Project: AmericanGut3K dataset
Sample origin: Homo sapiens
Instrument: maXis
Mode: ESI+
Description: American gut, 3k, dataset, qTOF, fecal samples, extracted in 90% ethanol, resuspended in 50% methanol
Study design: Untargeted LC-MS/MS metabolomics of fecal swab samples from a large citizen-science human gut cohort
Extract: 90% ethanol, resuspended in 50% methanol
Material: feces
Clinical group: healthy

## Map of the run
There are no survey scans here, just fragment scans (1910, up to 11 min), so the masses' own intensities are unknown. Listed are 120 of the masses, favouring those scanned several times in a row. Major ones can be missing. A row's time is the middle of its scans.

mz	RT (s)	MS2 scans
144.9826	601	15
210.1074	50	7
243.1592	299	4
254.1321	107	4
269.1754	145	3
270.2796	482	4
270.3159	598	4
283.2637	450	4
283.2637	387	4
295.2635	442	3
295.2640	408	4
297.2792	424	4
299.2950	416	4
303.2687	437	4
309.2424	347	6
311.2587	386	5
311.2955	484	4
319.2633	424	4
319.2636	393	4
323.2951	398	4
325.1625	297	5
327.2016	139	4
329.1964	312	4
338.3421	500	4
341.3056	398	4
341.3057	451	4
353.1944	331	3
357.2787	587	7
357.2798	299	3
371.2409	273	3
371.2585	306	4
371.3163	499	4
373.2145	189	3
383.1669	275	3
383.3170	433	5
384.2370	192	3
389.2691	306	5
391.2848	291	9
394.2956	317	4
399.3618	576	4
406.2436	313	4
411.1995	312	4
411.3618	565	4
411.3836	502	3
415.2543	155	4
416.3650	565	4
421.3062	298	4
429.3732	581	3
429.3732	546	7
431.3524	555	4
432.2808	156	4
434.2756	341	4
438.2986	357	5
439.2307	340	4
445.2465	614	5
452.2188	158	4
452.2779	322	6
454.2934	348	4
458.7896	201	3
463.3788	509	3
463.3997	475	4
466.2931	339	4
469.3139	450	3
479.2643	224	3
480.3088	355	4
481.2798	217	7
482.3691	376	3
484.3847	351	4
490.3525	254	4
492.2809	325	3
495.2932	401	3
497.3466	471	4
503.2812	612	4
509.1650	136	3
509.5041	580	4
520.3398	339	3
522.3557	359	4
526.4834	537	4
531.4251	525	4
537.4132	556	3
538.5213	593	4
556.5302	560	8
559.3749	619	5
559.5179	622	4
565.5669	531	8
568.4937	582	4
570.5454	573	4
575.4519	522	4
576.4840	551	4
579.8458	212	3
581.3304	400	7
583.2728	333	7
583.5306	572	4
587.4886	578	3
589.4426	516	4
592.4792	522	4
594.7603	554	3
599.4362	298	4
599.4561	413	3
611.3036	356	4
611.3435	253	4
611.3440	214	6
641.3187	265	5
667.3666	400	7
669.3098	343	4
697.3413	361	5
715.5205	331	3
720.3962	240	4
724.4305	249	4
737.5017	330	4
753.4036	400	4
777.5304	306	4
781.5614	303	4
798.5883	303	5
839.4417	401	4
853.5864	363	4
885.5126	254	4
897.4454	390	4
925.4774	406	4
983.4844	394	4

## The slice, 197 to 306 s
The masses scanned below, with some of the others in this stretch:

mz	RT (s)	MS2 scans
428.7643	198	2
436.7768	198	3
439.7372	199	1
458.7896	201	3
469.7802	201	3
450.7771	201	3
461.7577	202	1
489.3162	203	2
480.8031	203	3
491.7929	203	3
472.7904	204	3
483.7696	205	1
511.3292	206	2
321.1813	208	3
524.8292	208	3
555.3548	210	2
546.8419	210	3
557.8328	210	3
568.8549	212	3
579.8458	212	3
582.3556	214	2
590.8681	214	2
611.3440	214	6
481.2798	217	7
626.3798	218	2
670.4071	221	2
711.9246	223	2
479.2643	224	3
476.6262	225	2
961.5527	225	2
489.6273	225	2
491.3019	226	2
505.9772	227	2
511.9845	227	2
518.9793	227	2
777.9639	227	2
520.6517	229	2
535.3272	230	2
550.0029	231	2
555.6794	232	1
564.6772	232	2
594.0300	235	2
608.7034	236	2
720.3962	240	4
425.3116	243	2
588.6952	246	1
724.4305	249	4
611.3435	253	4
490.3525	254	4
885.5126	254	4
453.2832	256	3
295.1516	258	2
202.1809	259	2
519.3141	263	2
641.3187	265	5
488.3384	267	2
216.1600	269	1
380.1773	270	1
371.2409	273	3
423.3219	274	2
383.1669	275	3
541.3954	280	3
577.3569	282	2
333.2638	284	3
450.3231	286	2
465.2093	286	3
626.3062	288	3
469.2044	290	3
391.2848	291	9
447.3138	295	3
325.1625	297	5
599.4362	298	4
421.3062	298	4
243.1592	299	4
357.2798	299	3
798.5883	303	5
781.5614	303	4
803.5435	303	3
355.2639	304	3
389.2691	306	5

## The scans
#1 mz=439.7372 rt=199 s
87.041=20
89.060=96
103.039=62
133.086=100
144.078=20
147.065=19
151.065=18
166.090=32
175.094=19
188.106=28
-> Fragments with one fitting formula: 133.086 C6H13O3+, 103.039 C4H7O3+, 89.060 C4H9O2+.

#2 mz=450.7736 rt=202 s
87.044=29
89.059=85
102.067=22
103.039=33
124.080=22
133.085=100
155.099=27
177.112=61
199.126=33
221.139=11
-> Fragments with one fitting formula: 103.039 C4H7O3+, 89.059 C4H9O2+, 87.044 C4H7O2+.

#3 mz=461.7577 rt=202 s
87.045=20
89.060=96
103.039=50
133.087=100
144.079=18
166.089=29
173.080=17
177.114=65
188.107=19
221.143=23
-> Fragments with one fitting formula: 103.039 C4H7O3+, 89.060 C4H9O2+, 87.045 C4H7O2+.

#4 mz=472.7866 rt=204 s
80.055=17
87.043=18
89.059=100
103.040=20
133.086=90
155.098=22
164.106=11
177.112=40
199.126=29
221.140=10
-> Fragments with one fitting formula: 133.086 C6H13O3+, 103.040 C4H7O3+, 89.059 C4H9O2+.

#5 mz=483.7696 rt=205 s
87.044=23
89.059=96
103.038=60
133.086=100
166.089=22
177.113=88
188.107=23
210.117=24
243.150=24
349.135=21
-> Fragments with one fitting formula: 133.086 C6H13O3+, 89.059 C4H9O2+, 87.044 C4H7O2+.

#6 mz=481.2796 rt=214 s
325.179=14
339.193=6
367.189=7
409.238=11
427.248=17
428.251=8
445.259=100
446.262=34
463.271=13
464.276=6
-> Ion formula probably C26H41O8+. Estimated probability 0.64.
Peaks:
m/z 445.259 C26H37O6+ (2 H2O lost)
m/z 427.248 C26H35O5+ (3 H2O lost)
m/z 409.238 C26H33O4+

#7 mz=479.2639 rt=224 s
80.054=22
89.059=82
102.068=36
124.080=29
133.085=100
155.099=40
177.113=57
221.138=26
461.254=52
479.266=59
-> Likely formula C26H38O8 ([M+H]+, ion C26H39O8+). A better scan would help confirm this. Estimated probability 0.83.
Peaks:
m/z 479.266 precursor
m/z 461.254 C26H37O7+ (H2O lost)
m/z 221.138 C10H21O5+
m/z 177.113 C8H17O4+
m/z 133.085 C6H13O3+
m/z 89.059 C4H9O2+

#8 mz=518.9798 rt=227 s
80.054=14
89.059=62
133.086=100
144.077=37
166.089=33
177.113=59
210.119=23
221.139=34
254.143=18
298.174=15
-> Fragments with one fitting formula: 144.077 C5H10N3O2+, 133.086 C6H13O3+, 89.059 C4H9O2+.

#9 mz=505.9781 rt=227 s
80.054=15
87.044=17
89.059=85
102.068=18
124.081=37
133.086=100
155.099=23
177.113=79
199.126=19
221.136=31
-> Fragments with one fitting formula: 133.086 C6H13O3+, 87.044 C4H7O2+.

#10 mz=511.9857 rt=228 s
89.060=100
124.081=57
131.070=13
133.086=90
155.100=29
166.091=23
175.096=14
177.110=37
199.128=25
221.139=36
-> Fragments with one fitting formula: 133.086 C6H13O3+, 131.070 C6H11O3+, 89.060 C4H9O2+.

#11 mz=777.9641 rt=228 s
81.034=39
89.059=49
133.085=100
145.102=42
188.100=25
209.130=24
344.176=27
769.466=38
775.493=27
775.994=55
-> Fragments with one fitting formula: 81.034 C5H5O+.

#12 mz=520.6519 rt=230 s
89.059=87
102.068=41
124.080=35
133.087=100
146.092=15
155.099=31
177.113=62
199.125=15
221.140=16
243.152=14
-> Fragments with one fitting formula: 146.092 C5H12N3O2+.

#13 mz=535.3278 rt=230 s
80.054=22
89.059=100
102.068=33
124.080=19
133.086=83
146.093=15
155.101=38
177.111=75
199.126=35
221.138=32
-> Ion formula probably C30H47O8+. A better scan would help confirm this. Estimated probability 0.85.

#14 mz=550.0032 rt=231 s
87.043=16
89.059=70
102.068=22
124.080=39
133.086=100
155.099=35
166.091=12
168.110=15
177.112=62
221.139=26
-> Fragments with one fitting formula: 133.086 C6H13O3+, 89.059 C4H9O2+.

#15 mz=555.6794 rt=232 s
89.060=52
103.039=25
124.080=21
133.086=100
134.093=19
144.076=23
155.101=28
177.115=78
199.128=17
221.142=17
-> Fragments with one fitting formula: 133.086 C6H13O3+, 103.039 C4H7O3+, 89.060 C4H9O2+.

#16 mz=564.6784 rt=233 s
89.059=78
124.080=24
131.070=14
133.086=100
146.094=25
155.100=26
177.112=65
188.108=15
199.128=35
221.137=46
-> Fragments with one fitting formula: 133.086 C6H13O3+.

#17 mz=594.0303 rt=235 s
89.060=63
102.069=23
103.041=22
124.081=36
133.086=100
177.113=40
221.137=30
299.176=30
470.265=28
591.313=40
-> Ion formula probably C25H20BrF3N3O4S+. Another ion of the same compound would help confirm this.

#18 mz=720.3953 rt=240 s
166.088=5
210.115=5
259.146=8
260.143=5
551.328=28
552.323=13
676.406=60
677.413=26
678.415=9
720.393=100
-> Precursor loses CO2 to 676.406.

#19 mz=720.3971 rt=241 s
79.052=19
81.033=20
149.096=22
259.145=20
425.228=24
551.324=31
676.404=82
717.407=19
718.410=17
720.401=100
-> Fragments with one fitting formula: 149.096 C10H13O+, 81.033 C5H5O+.

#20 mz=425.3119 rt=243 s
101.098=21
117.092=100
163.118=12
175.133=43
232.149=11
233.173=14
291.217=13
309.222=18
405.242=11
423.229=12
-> Likely PPG (7), CC(O)COC(C)COC(C)COC(C)COC(C)COC(C)COC(C)CO (C21H44O8, [M+H]+). Estimated probability 0.79. Class: Organooxygen compounds.
Peaks:
m/z 291.217 C15H31O5+
m/z 175.133 C9H19O3+
m/z 117.092 C6H13O2+
Possible structures for C21H44O8 [M+H]+ (probability):
PPG (7), CC(O)COC(C)COC(C)COC(C)COC(C)COC(C)COC(C)CO, p=79%
something else, p=21%

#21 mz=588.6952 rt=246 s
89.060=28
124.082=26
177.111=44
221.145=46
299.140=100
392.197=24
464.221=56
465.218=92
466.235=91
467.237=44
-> Fragments with one fitting formula: 89.060 C4H9O2+.

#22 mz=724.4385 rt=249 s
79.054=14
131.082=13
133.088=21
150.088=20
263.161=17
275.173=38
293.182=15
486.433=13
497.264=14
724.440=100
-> Fragments with one fitting formula: 79.054 C6H7+.

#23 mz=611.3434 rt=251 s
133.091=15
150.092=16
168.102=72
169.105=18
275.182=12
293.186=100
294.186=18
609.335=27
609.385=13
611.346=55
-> Likely formula C33H46N4O7 ([M+H]+, ion C33H47N4O7+). A better scan would help confirm this. Estimated probability 0.74.
Peaks:
m/z 611.346 precursor
m/z 294.186 C20H24NO+
m/z 293.186 C16H25N2O3+
m/z 168.102 C9H14NO2+
m/z 150.092 C9H12NO+

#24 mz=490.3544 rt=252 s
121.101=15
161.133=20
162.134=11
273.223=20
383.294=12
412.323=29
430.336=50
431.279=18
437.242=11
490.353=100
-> The ion is C29H48NO5+. A better scan would help confirm this.

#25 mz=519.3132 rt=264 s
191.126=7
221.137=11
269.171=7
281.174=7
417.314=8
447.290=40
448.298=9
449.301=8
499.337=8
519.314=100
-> Ion formula probably C24H48NaO10+. This spectrum alone may not be enough to confirm it.

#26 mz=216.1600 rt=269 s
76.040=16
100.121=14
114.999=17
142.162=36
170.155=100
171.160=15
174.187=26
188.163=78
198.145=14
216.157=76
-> Precursor loses CH2O2 to 170.155. Fragments with one fitting formula: 76.040 C2H6NO2+.

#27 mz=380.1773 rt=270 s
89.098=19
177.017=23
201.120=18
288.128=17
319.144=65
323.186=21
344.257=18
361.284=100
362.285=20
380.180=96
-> Unknown.

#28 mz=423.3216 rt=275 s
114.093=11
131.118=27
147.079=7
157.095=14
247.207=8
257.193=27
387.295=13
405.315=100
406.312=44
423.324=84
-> Ion formula probably C24H43N2O4+. A better scan would help confirm this.

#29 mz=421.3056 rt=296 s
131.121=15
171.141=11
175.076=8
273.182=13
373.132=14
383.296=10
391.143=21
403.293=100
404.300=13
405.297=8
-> Ion formula probably C24H41N2O4+. A better scan would help confirm this.

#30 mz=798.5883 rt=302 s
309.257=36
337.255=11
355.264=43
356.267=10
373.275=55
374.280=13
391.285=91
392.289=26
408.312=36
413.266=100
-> The ion is C48H80NO8+. Another ion of the same compound would help confirm this. Estimated probability 0.91.
Peaks:
m/z 408.312 C24H42NO4+
m/z 391.285 C24H39O4+
m/z 373.275 C24H37O3+
m/z 355.264 C24H35O2+
m/z 309.257 C23H33+

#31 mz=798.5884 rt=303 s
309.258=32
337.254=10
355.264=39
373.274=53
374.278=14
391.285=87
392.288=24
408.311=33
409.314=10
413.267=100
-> The ion is C48H80NO8+. Another ion of the same compound would help confirm this. Estimated probability 0.93.
Peaks:
m/z 408.311 C24H42NO4+
m/z 391.285 C24H39O4+
m/z 373.274 C24H37O3+
m/z 355.264 C24H35O2+
m/z 337.254 C24H33O+
m/z 309.258 C23H33+

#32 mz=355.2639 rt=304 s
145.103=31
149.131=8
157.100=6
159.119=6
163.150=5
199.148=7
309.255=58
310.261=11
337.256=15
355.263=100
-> The ion is C24H35O2+. A better scan would help confirm this.

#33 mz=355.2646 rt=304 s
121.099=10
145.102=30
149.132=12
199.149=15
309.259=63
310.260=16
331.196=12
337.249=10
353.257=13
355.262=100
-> The ion is C24H35O2+. A better scan would help confirm this.

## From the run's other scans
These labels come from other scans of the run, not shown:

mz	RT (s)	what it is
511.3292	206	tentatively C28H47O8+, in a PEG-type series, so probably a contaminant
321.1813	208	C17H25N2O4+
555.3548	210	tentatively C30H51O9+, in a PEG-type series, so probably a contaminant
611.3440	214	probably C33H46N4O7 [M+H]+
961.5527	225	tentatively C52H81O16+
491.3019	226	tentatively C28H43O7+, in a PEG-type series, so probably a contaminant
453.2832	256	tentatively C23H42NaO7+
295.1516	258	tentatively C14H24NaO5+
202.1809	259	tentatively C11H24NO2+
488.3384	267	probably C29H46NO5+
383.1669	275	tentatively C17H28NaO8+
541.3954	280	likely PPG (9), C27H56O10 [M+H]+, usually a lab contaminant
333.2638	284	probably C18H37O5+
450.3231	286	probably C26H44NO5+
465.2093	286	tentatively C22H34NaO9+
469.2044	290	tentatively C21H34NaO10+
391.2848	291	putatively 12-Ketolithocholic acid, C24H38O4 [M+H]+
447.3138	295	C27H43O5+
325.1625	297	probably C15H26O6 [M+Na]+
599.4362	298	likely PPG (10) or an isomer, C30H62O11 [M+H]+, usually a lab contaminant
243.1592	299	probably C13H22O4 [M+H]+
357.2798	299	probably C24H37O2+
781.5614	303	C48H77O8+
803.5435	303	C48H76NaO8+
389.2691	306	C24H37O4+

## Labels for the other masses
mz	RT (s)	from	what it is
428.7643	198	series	likely an ethoxylated polymer, in a series 44.026 Da apart in neutral mass
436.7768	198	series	likely an ethoxylated polymer, in a series 44.026 Da apart in neutral mass
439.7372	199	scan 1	unassigned
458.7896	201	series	likely an ethoxylated polymer, in a series 44.026 Da apart in neutral mass
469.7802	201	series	likely an ethoxylated polymer, in a series 44.026 Da apart in neutral mass
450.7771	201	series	likely an ethoxylated polymer, in a series 44.026 Da apart in neutral mass
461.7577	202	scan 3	unassigned
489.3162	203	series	likely an ethoxylated polymer, in a series 44.026 Da apart in neutral mass
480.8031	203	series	likely an ethoxylated polymer, in a series 44.026 Da apart in neutral mass
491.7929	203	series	likely an ethoxylated polymer, in a series 44.026 Da apart in neutral mass
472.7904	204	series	likely an ethoxylated polymer, in a series 44.026 Da apart in neutral mass
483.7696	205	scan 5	unassigned
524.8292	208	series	likely an ethoxylated polymer, in a series 44.026 Da apart in neutral mass
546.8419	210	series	likely an ethoxylated polymer, in a series 44.026 Da apart in neutral mass
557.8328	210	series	likely an ethoxylated polymer, in a series 44.026 Da apart in neutral mass
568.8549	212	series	likely an ethoxylated polymer, in a series 44.026 Da apart in neutral mass
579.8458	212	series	likely an ethoxylated polymer, in a series 44.026 Da apart in neutral mass
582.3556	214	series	likely an ethoxylated polymer, in a series 44.026 Da apart in neutral mass
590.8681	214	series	likely an ethoxylated polymer, in a series 44.026 Da apart in neutral mass
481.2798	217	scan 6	tentatively C26H41O8+
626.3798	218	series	likely an ethoxylated polymer, in a series 44.026 Da apart in neutral mass
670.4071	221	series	likely an ethoxylated polymer, in a series 44.026 Da apart in neutral mass
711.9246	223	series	likely an ethoxylated polymer, in a series 44.026 Da apart in neutral mass
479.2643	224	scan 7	probably C26H38O8 [M+H]+
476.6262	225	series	likely an ethoxylated polymer, in a series 44.026 Da apart in neutral mass
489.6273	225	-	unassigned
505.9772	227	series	likely an ethoxylated polymer, in a series 44.026 Da apart in neutral mass
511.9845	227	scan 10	unassigned
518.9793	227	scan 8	unassigned
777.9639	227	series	likely an ethoxylated polymer, in a series 44.026 Da apart in neutral mass
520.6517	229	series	likely an ethoxylated polymer, in a series 44.026 Da apart in neutral mass
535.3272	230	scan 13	tentatively C30H47O8+, in a PEG-type series, so probably a contaminant
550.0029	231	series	likely an ethoxylated polymer, in a series 44.026 Da apart in neutral mass
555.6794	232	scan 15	unassigned
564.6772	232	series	likely an ethoxylated polymer, in a series 44.026 Da apart in neutral mass
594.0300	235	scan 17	tentatively C25H20BrF3N3O4S+
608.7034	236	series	likely an ethoxylated polymer, in a series 44.026 Da apart in neutral mass
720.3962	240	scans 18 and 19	unassigned
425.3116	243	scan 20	likely PPG (7), C21H44O8 [M+H]+, usually a lab contaminant
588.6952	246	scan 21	unassigned
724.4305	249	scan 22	unassigned
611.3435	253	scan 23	probably C33H46N4O7 [M+H]+
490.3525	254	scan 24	probably C29H48NO5+
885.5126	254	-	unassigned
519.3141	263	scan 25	tentatively C24H48NaO10+
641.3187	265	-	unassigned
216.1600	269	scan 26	unassigned
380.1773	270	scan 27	unassigned
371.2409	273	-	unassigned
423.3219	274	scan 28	tentatively C24H43N2O4+
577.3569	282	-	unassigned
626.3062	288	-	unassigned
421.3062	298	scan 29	tentatively C24H41N2O4+
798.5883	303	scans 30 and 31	probably C48H80NO8+
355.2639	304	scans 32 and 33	probably C24H35O2+